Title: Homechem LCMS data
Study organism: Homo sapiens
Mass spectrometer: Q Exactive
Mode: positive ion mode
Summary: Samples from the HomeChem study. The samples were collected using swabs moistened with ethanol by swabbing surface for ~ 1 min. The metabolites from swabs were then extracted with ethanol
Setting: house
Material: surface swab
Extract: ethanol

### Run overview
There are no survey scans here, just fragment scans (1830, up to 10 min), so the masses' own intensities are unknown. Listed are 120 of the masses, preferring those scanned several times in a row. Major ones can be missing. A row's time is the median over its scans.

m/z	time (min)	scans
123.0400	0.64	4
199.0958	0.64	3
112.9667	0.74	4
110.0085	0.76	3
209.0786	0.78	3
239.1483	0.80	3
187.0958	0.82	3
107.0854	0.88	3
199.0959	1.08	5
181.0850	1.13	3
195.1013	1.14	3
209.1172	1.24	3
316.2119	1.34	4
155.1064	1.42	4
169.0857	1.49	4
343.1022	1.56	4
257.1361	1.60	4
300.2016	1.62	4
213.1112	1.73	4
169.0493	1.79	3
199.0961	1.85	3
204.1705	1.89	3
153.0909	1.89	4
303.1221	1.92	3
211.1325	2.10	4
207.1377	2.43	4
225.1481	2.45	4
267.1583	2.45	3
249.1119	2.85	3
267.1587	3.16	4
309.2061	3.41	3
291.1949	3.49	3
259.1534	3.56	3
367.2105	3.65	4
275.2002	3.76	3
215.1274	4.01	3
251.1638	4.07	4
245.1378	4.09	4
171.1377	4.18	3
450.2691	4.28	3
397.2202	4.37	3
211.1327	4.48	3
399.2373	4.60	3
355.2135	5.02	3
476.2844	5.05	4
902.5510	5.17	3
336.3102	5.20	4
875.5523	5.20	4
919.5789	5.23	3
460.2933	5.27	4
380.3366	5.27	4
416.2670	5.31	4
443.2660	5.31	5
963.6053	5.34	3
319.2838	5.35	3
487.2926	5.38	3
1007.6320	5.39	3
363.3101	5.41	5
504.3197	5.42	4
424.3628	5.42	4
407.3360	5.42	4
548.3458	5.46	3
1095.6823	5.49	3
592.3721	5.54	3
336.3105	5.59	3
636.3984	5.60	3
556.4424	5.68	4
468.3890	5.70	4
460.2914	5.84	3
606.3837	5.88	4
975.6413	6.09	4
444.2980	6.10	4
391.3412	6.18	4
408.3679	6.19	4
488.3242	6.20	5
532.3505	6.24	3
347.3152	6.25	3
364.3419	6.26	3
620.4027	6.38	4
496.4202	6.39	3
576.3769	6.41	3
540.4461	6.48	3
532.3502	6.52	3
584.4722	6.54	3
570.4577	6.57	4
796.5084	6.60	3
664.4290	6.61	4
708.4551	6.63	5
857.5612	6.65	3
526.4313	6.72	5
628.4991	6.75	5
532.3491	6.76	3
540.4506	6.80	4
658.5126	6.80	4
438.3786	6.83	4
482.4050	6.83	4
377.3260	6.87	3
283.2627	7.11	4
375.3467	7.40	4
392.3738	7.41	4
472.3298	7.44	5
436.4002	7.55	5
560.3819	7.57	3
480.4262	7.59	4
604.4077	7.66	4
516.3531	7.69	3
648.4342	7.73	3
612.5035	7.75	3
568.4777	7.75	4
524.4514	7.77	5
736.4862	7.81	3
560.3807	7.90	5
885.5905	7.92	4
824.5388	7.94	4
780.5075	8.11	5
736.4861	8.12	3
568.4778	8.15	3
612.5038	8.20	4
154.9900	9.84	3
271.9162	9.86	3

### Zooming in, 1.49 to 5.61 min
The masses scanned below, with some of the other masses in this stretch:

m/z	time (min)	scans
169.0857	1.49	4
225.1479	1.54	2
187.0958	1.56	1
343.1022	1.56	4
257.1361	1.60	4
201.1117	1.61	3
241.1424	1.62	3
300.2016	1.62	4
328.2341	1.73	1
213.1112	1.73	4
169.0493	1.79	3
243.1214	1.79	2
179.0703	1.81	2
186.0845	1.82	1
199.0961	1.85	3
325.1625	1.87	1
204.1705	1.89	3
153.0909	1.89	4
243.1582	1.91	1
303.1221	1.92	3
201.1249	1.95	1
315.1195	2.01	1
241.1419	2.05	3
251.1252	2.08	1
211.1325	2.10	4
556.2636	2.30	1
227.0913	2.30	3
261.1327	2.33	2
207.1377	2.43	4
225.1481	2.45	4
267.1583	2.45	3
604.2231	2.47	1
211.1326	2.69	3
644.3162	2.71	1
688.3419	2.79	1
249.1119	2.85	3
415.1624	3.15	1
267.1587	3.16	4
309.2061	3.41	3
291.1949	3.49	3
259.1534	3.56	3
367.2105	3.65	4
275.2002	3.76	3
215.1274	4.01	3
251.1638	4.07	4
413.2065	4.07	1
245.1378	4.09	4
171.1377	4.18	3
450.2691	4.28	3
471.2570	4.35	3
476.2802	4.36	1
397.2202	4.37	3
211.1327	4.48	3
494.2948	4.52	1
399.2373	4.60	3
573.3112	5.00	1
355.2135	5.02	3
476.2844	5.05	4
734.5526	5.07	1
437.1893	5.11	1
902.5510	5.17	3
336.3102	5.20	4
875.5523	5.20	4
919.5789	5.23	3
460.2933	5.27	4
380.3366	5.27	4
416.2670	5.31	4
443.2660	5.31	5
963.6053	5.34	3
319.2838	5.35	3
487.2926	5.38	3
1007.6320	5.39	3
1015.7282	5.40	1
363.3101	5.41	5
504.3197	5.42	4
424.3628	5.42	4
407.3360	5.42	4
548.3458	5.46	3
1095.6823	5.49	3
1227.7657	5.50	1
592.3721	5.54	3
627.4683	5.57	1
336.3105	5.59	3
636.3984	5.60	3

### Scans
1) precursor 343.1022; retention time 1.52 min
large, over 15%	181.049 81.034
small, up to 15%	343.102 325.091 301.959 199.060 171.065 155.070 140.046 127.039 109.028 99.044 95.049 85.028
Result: Tentatively COc1cc(C(=O)OCC2OC(O)C(O)C(O)C2O)cc(OC)c1O or a related isomer (C15H20O10, [M+H-H2O]+). Estimated probability 0.59.
Peaks:
343.102 C15H19O9+ (precursor)
325.091 C15H17O8+ (loss of H2O)
181.049 C9H9O4+ (loss of C6H10O5)
155.070 C8H11O3+ (loss of C7H8O6)
109.028 C6H5O2+
85.028 C4H5O2+
81.034 C5H5O+

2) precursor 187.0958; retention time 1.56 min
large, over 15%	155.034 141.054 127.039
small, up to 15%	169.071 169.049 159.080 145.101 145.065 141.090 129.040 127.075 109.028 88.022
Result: C9H15O4+; most likely C9H14O4 as [M+H]+. No structure assigned. Much of the strong signal is not assigned to this ion.

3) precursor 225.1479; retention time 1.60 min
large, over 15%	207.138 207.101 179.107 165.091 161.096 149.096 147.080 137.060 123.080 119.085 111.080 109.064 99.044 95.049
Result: C13H21O3+; most likely C13H20O3 as [M+H]+. No structure assigned. Estimated probability 0.87.
Peaks:
207.138 C13H19O2+ (loss of H2O)
179.107 C11H15O2+ (loss of C2H6O)
165.091 C10H13O2+ (loss of C3H8O)
161.096 C11H13O+
149.096 C10H13O+ (loss of C3H8O2)
147.080 C10H11O+
137.060 C8H9O2+ (loss of C5H12O)
123.080 C8H11O+ (loss of C5H10O2)
119.085 C9H11+ (loss of C4H10O3)
111.080 C7H11O+ (loss of C6H10O2)
109.064 C7H9O+ (loss of C6H12O2)
99.044 C5H7O2+ (loss of C8H14O)
95.049 C6H7O+ (loss of C7H14O2)

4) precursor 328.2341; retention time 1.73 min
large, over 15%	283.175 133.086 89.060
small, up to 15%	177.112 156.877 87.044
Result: Tentatively CCOCCOCCOCCOCCOCCOCCO (C14H30O7, [M+NH4]+). Estimated probability 0.62.
Possible structures for C14H30O7 [M+NH4]+ (probability):
CCOCCOCCOCCOCCOCCOCCO (0.62)
other (0.38)
Peaks:
283.175 C12H27O7+ (loss of C2H7N)
177.112 C8H17O4+
133.086 C6H13O3+
89.060 C4H9O2+
87.044 C4H7O2+

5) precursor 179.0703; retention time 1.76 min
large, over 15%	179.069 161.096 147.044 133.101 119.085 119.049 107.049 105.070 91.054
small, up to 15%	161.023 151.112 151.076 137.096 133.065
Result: Tentatively Methyl 4-hydroxycinnamate, COC(=O)C=Cc1ccc(O)cc1 or a related isomer (C10H10O3, [M+H]+). Estimated probability 0.54.
Possible structures for C10H10O3 [M+H]+ (probability):
Methyl 4-hydroxycinnamate, COC(=O)C=Cc1ccc(O)cc1 (0.34)
Coniferyl aldehyde, COc1cc(C=CC=O)ccc1O (0.07)
other (0.59)
Peaks:
179.069 C10H11O3+ (precursor)
151.076 C9H11O2+ (loss of CO)
147.044 C9H7O2+ (loss of CH4O)
133.065 C9H9O+ (loss of CH2O2)
119.049 C8H7O+ (loss of C2H4O2)
107.049 C7H7O+ (loss of C3H4O2)
105.070 C8H9+ (loss of C2H2O3)
91.054 C7H7+ (loss of C3H4O3)

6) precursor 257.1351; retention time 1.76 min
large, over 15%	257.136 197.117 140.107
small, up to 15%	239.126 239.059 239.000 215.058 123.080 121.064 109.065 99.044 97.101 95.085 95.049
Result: Tentative composition C11H22NaO5+. This scan alone may not settle the call. Estimated probability 0.59.
Peaks:
257.136 C11H22NaO5+ (precursor)
239.126 C11H20NaO4+ (loss of H2O)
197.117 C11H17O3+
123.080 C8H11O+
121.064 C8H9O+
109.065 C7H9O+
99.044 C5H7O2+
97.101 C7H13+ (loss of C4H9NaO5)
95.085 C7H11+
95.049 C6H7O+

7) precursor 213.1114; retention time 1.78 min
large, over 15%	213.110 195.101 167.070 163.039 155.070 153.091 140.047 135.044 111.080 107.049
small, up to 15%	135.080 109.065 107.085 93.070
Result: Tentative composition C11H17O4+. This scan alone may not settle the call. Estimated probability 0.84.
Peaks:
213.110 C11H17O4+ (precursor)
195.101 C11H15O3+ (loss of H2O)
167.070 C9H11O3+ (loss of C2H6O)
155.070 C8H11O3+ (loss of C3H6O)
153.091 C9H13O2+ (loss of C2H4O2)
140.047 C7H8O3+•
135.080 C9H11O+ (loss of C2H6O3)
135.044 C8H7O2+
111.080 C7H11O+ (loss of C4H6O3)
109.065 C7H9O+ (loss of C4H8O3)
107.085 C8H11+ (loss of C3H6O4)
107.049 C7H7O+ (loss of C4H10O3)
93.070 C7H9+ (loss of C4H8O4)

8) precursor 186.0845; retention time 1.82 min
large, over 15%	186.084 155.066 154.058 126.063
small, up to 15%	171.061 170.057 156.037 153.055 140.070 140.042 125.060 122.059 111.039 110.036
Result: Composition C9H13O4+; not identified further. The selected precursor is its M+1 isotope peak.

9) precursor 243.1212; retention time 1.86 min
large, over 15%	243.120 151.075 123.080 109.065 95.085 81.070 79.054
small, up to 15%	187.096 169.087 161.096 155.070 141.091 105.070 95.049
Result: Tentatively Lidamidine, CNC(=N)NC(=O)Nc1c(C)cccc1C (C11H16N4O, [M+Na]+). This scan alone may not settle the call. Estimated probability 0.57.
Possible structures for C11H16N4O [M+Na]+ (probability):
Lidamidine, CNC(=N)NC(=O)Nc1c(C)cccc1C (0.57)
other (0.43)
Peaks:
243.120 C11H16N4NaO+ (precursor)
187.096 C8H12N4Na+ (loss of C3H4O)
169.087 C10H12NNa+•
155.070 C9H10NNa+•
123.080 C8H11O+ (loss of C3H5N4Na)
109.065 C7H9O+ (loss of C4H7N4Na)
105.070 C8H9+ (loss of C3H7N4NaO)
95.085 C7H11+ (loss of C4H5N4NaO)
95.049 C6H7O+ (loss of C5H9N4Na)
81.070 C6H9+ (loss of C5H7N4NaO)
79.054 C6H7+ (loss of C5H9N4NaO)

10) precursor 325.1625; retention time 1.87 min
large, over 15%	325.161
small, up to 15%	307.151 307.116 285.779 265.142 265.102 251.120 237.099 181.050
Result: Composition C15H26NaO6+; not identified further. This scan alone may not settle the call. Estimated probability 0.92.
Possible structures for C15H26O6 [M+Na]+ (probability):
CC(=O)CC1OCC(CC2OC2C(C)C(C)O)C(O)C1O (0.11)
other (0.89)
Peaks:
325.161 C15H26NaO6+ (precursor)
307.151 C15H24NaO5+ (loss of H2O)
265.142 C13H22NaO4+ (loss of C2H4O2)

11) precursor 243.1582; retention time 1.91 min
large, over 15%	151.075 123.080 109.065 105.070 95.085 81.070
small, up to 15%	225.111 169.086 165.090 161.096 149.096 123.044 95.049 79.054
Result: C13H23O4+; most likely C13H22O4 as [M+H]+. No structure assigned. Estimated probability 0.86.
Peaks:
169.086 C9H13O3+ (loss of C4H10O)
165.090 C10H13O2+
161.096 C11H13O+
149.096 C10H13O+
123.080 C8H11O+ (loss of C5H12O3)
123.044 C7H7O2+
109.065 C7H9O+ (loss of C6H14O3)
105.070 C8H9+
95.085 C7H11+ (loss of C6H12O4)
95.049 C6H7O+ (loss of C7H16O3)
81.070 C6H9+ (loss of C7H14O4)
79.054 C6H7+ (loss of C7H16O4)

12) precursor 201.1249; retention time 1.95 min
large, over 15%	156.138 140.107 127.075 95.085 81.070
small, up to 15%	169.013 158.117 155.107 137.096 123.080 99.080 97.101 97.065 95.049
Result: Low-mass fragments fit 158.117 C8H16NO2+, 155.107 C9H15O2+, 140.107 C8H14NO+, 137.096 C9H13O+, 127.075 C7H11O2+, 123.080 C8H11O+, 99.080 C6H11O+, 97.101 C7H13+, 97.065 C6H9O+, 95.085 C7H11+, 95.049 C6H7O+, 81.070 C6H9+. Formula: undetermined. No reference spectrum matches.

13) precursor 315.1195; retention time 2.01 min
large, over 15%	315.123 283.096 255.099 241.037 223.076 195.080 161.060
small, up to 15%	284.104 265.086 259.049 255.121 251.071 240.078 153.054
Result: Neutral losses: C2H4O2 to 255.099. Low-mass fragments fit 153.054 C8H9O3+. Formula: undetermined. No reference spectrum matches.

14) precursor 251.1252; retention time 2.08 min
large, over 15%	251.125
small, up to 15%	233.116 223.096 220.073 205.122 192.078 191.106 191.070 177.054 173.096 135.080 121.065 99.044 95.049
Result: Composition C12H20NaO4+; not identified further. Another ion of the same compound would help confirm this.

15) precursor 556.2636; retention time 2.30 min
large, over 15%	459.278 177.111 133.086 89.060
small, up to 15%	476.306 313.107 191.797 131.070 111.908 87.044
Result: Tentatively O=S(=O)(O)OCCOCCOCCOCCOCCOCCOCCOCCOCCOCCO (C20H42O14S, [M+NH4]+). Estimated probability 0.65. Likely class: Organic sulfuric acids and derivatives.
Possible structures for C20H42O14S [M+NH4]+ (probability):
O=S(=O)(O)OCCOCCOCCOCCOCCOCCOCCOCCOCCOCCO (0.65)
other (0.35)
Peaks:
459.278 C20H43O11+ (loss of H3NO3S)
177.111 C8H17O4+
133.086 C6H13O3+
89.060 C4H9O2+
87.044 C4H7O2+

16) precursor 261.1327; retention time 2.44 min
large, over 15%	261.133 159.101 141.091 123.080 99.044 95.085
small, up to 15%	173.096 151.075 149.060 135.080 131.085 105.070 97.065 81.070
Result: Tentative composition C12H21O6+. Estimated probability 0.65.
Peaks:
261.133 C12H21O6+ (precursor)
159.101 C8H15O3+ (loss of C4H6O3)
151.075 C9H11O2+
149.060 C9H9O2+
141.091 C8H13O2+ (loss of C4H8O4)
135.080 C9H11O+
131.085 C10H11+
123.080 C8H11O+ (loss of C4H10O5)
105.070 C8H9+
99.044 C5H7O2+ (loss of C7H14O4)
97.065 C6H9O+ (loss of C6H12O5)
95.085 C7H11+ (loss of C5H10O6)
81.070 C6H9+ (loss of C6H12O6)

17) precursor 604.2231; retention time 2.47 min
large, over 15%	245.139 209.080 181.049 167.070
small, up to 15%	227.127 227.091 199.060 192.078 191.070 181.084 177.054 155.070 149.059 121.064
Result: Tentatively COc1cc(C(=O)OCC2OC(OC(CO)C(O)c3cc(OC)c(O)c(OC)c3)C(O)C(O)C2O)cc(OC)c1O or a related isomer (C26H34O15, [M+NH4]+). Estimated probability 0.51.
Possible structures for C26H34O15 [M+NH4]+ (probability):
COc1cc(C(=O)OCC2OC(OC(CO)C(O)c3cc(OC)c(O)c(OC)c3)C(O)C(O)C2O)cc(OC)c1O (0.34)
COc1cc(C(=O)OCC2OC(Oc3c(OC)cc(C(O)C(O)CO)cc3OC)C(O)C(O)C2O)cc(OC)c1O (in silico) (0.04)
other (0.62)
Peaks:
245.139 C12H21O5+
227.127 C12H19O4+
227.091 C11H15O5+
209.080 C11H13O4+
199.060 C9H11O5+
191.070 C11H11O3+
181.049 C9H9O4+
177.054 C10H9O3+
167.070 C9H11O3+
149.059 C9H9O2+
121.064 C8H9O+

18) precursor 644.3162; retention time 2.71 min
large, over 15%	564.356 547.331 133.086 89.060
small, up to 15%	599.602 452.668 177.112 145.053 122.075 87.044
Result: Tentatively O=S(=O)(O)OCCOCCOCCOCCOCCOCCOCCOCCOCCOCCOCCOCCO (C24H50O16S, [M+NH4]+). Estimated probability 0.64.
Possible structures for C24H50O16S [M+NH4]+ (probability):
O=S(=O)(O)OCCOCCOCCOCCOCCOCCOCCOCCOCCOCCOCCOCCO (0.64)
other (0.36)
Peaks:
547.331 C24H51O13+ (loss of H3NO3S)
177.112 C8H17O4+
133.086 C6H13O3+
89.060 C4H9O2+
87.044 C4H7O2+

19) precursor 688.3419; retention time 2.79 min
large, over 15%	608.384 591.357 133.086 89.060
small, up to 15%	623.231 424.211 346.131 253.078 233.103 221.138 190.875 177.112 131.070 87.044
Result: Tentative composition C26H58NO17S+. Estimated probability 0.61.
Possible structures for C26H54O17S [M+NH4]+ (probability):
O=S(=O)(O)OCCOCCOCCOCCOCCOCCOCCOCCOCCOCCOCCOCCOCCO (0.49)
other (0.51)
Peaks:
591.357 C26H55O14+ (loss of H3NO3S)
177.112 C8H17O4+
133.086 C6H13O3+
89.060 C4H9O2+
87.044 C4H7O2+

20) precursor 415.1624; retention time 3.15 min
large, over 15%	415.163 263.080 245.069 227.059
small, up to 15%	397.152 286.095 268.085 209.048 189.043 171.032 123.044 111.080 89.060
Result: Formula: undetermined. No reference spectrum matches.

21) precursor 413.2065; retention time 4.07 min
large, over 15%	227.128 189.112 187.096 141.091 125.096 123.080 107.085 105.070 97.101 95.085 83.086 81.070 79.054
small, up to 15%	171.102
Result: Tentative composition C23H29N2O5+. The call may need more than this one scan. Estimated probability 0.54.
Possible structures for C23H28N2O5 [M+H]+ (probability):
Reserpiline, COC(=O)C1=COC(C)C2CN3CCc4c([nH]c5cc(OC)c(OC)cc45)C3CC12 (0.27)
other (0.73)
Peaks:
227.128 C12H19O4+ (loss of C11H10N2O)
189.112 C9H17O4+
187.096 C9H15O4+
171.102 C9H15O3+
141.091 C8H13O2+
125.096 C8H13O+
123.080 C8H11O+
107.085 C8H11+
105.070 C8H9+
97.101 C7H13+
95.085 C7H11+
83.086 C6H11+
81.070 C6H9+
79.054 C6H7+

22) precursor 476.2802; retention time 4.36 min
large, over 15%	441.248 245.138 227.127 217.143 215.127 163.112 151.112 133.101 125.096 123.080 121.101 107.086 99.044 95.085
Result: Low-mass fragments fit 163.112 C11H15O+, 151.112 C10H15O+, 133.101 C10H13+, 125.096 C8H13O+, 123.080 C8H11O+, 121.101 C9H13+, 107.086 C8H11+, 99.044 C5H7O2+, 95.085 C7H11+. Formula: undetermined. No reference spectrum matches.

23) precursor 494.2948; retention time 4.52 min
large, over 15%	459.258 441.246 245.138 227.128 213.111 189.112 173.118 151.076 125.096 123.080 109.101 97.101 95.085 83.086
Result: C23H44NO10+; most likely C23H40O10 as [M+NH4]+. No structure assigned. This scan alone may not settle the call. Estimated probability 0.82.
Peaks:
459.258 C23H39O9+ (loss of H2O + NH3)
245.138 C12H21O5+
227.128 C12H19O4+
213.111 C11H17O4+
189.112 C9H17O4+
173.118 C9H17O3+
151.076 C9H11O2+
125.096 C8H13O+
123.080 C8H11O+
109.101 C8H13+
97.101 C7H13+
95.085 C7H11+
83.086 C6H11+

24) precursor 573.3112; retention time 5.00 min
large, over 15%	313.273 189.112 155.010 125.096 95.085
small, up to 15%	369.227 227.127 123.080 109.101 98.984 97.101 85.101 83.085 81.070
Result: Low-mass fragments fit 125.096 C8H13O+, 123.080 C8H11O+, 109.101 C8H13+, 97.101 C7H13+, 95.085 C7H11+, 85.101 C6H13+, 83.085 C6H11+, 81.070 C6H9+. Formula: undetermined. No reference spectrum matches.

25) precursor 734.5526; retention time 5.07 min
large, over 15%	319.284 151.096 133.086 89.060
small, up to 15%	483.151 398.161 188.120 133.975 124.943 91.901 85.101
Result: Low-mass fragments fit 151.096 C6H15O4+, 133.086 C6H13O3+, 89.060 C4H9O2+, 85.101 C6H13+. Possible markers: 133.086 (polyethylene glycol unit), 89.060 (polyethylene glycol unit). Formula: undetermined. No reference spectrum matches.

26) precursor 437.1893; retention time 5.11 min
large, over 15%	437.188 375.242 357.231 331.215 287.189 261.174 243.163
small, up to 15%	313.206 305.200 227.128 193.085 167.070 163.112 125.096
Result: Low-mass fragments fit 167.070 C9H11O3+, 163.112 C11H15O+, 125.096 C8H13O+. Formula: undetermined. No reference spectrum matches.

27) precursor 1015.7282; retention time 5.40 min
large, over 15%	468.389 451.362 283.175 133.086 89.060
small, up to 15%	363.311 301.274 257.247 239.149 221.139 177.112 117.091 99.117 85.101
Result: Low-mass fragments fit 133.086 C6H13O3+, 89.060 C4H9O2+, 85.101 C6H13+. Possible markers: 133.086 (polyethylene glycol unit), 89.060 (polyethylene glycol unit). Formula: undetermined. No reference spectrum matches.

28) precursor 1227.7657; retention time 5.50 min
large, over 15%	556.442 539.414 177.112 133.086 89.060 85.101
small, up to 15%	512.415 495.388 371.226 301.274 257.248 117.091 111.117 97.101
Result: Low-mass fragments fit 133.086 C6H13O3+, 117.091 C6H13O2+, 89.060 C4H9O2+, 85.101 C6H13+. Possible markers: 133.086 (polyethylene glycol unit), 89.060 (polyethylene glycol unit). Formula: undetermined. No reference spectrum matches.

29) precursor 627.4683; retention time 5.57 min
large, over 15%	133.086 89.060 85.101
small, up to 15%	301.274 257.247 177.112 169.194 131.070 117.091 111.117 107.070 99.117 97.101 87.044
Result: Tentatively CCCCCCCCCCCCOCCOCCOCCOCCOCCOCCOCCOCCOCCOCCO or a related isomer (C32H66O11, [M+H]+). Estimated probability 0.51. Likely class: Organooxygen compounds.
Possible structures for C32H66O11 [M+H]+ (probability):
CCCCCCCCCCCCOCCOCCOCCOCCOCCOCCOCCOCCOCCOCCO (0.34)
other (0.66)
Peaks:
177.112 C8H17O4+
133.086 C6H13O3+
117.091 C6H13O2+
89.060 C4H9O2+
87.044 C4H7O2+
85.101 C6H13+

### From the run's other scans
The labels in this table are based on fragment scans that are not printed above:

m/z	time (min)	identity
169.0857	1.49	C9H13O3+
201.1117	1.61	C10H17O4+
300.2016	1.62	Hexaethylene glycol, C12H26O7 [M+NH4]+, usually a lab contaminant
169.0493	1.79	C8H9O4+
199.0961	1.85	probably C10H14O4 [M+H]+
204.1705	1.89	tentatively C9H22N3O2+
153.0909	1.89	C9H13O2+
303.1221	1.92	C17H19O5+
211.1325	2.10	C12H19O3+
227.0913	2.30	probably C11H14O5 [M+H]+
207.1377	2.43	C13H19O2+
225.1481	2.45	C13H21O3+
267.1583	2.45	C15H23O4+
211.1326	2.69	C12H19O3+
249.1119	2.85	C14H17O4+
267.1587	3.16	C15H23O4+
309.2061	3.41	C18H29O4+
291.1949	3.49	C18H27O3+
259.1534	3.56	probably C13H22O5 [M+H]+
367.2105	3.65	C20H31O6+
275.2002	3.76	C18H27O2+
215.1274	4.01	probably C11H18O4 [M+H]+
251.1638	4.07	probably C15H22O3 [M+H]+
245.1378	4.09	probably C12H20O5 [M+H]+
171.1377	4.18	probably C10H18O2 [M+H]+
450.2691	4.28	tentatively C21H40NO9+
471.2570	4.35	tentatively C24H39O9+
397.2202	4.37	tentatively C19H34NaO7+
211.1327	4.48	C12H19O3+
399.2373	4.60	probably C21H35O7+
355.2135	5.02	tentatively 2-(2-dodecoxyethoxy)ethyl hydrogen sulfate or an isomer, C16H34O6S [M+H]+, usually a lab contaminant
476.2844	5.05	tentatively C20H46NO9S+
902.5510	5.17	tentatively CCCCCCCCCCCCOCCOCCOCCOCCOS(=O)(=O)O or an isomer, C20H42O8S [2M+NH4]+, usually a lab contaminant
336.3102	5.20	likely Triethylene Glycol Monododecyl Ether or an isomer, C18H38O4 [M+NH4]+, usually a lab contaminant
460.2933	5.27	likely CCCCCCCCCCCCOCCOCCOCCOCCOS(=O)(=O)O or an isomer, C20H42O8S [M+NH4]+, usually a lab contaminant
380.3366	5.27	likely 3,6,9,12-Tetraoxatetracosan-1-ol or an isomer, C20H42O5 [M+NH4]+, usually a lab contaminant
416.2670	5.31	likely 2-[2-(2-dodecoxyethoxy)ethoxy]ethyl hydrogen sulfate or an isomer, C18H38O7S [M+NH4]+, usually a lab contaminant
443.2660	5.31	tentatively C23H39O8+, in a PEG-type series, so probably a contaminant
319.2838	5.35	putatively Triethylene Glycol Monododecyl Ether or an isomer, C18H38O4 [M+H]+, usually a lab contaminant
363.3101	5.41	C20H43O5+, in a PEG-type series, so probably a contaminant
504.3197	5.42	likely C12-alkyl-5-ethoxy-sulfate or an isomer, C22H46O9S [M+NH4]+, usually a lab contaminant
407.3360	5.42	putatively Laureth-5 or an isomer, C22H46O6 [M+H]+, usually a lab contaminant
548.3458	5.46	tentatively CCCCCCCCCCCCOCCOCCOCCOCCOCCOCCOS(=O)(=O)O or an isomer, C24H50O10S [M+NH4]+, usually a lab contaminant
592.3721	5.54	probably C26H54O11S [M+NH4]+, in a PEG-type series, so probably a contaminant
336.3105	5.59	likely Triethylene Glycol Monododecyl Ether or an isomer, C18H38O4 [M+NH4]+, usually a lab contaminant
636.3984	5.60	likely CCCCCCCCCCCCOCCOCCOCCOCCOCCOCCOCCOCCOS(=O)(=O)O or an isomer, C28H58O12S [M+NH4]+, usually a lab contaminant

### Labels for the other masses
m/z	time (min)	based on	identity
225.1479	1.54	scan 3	probably C13H20O3 [M+H]+
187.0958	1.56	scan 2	probably C9H14O4 [M+H]+ (the spectrum may be mixed)
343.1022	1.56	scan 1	tentatively COc1cc(C(=O)OCC2OC(O)C(O)C(O)C2O)cc(OC)c1O or an isomer, C15H20O10 [M+H-H2O]+
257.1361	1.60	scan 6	tentatively C11H22NaO5+
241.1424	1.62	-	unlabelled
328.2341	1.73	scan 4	tentatively CCOCCOCCOCCOCCOCCOCCO, C14H30O7 [M+NH4]+, usually a lab contaminant
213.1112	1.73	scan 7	tentatively C11H17O4+
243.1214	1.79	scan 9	tentatively Lidamidine, C11H16N4O [M+Na]+
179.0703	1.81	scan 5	tentatively Methyl 4-hydroxycinnamate or an isomer, C10H10O3 [M+H]+
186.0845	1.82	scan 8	perhaps an isotope peak of C9H13O4+
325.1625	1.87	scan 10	probably C15H26NaO6+
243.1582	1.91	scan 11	probably C13H22O4 [M+H]+
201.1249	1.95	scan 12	unlabelled
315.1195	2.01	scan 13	unlabelled
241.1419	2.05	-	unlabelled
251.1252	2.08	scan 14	probably C12H20NaO4+
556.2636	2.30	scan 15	tentatively O=S(=O)(O)OCCOCCOCCOCCOCCOCCOCCOCCOCCOCCO, C20H42O14S [M+NH4]+, usually a lab contaminant
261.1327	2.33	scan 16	tentatively C12H21O6+
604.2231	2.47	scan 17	tentatively COc1cc(C(=O)OCC2OC(OC(CO)C(O)c3cc(OC)c(O)c(OC)c3)C(O)C(O)C2O)cc(OC)c1O or an isomer, C26H34O15 [M+NH4]+
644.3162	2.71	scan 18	tentatively O=S(=O)(O)OCCOCCOCCOCCOCCOCCOCCOCCOCCOCCOCCOCCO, C24H50O16S [M+NH4]+, usually a lab contaminant
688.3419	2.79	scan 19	tentatively C26H58NO17S+
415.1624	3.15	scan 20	unlabelled
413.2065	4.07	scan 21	tentatively C23H29N2O5+
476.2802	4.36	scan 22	unlabelled
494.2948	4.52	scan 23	probably C23H40O10 [M+NH4]+
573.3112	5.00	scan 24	unlabelled
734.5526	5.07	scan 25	unlabelled
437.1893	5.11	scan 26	unlabelled
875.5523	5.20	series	probably an ethoxylated polymer, one of a series with steps of C2H4O
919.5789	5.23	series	probably an ethoxylated polymer, one of a series with steps of C2H4O
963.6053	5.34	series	probably an ethoxylated polymer, one of a series with steps of C2H4O
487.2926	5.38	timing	probably [M+H]+ of the molecule that gives 504.3197 (likely C12-alkyl-5-ethoxy-sulfate or an isomer), usually a lab contaminant
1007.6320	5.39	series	probably an ethoxylated polymer, one of a series with steps of C2H4O
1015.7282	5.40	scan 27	unlabelled
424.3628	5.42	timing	probably [M+NH4]+ of the molecule that gives 407.3360 (putatively Laureth-5 or an isomer), usually a lab contaminant
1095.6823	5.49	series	probably an ethoxylated polymer, one of a series with steps of C2H4O
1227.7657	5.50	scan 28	unlabelled
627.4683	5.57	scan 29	tentatively CCCCCCCCCCCCOCCOCCOCCOCCOCCOCCOCCOCCOCCOCCO or an isomer, C32H66O11 [M+H]+, usually a lab contaminant

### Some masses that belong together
- At 5.42 min, 2 masses probably come from one molecule, likely C12-alkyl-5-ethoxy-sulfate or an isomer (C22H46O9S), usually a lab contaminant: 504.3197 [M+NH4]+ and 487.2926 [M+H]+.
- At 5.42 min, 2 masses probably come from one molecule, putatively Laureth-5 or an isomer (C22H46O6), usually a lab contaminant: 407.3360 [M+H]+ and 424.3628 [M+NH4]+.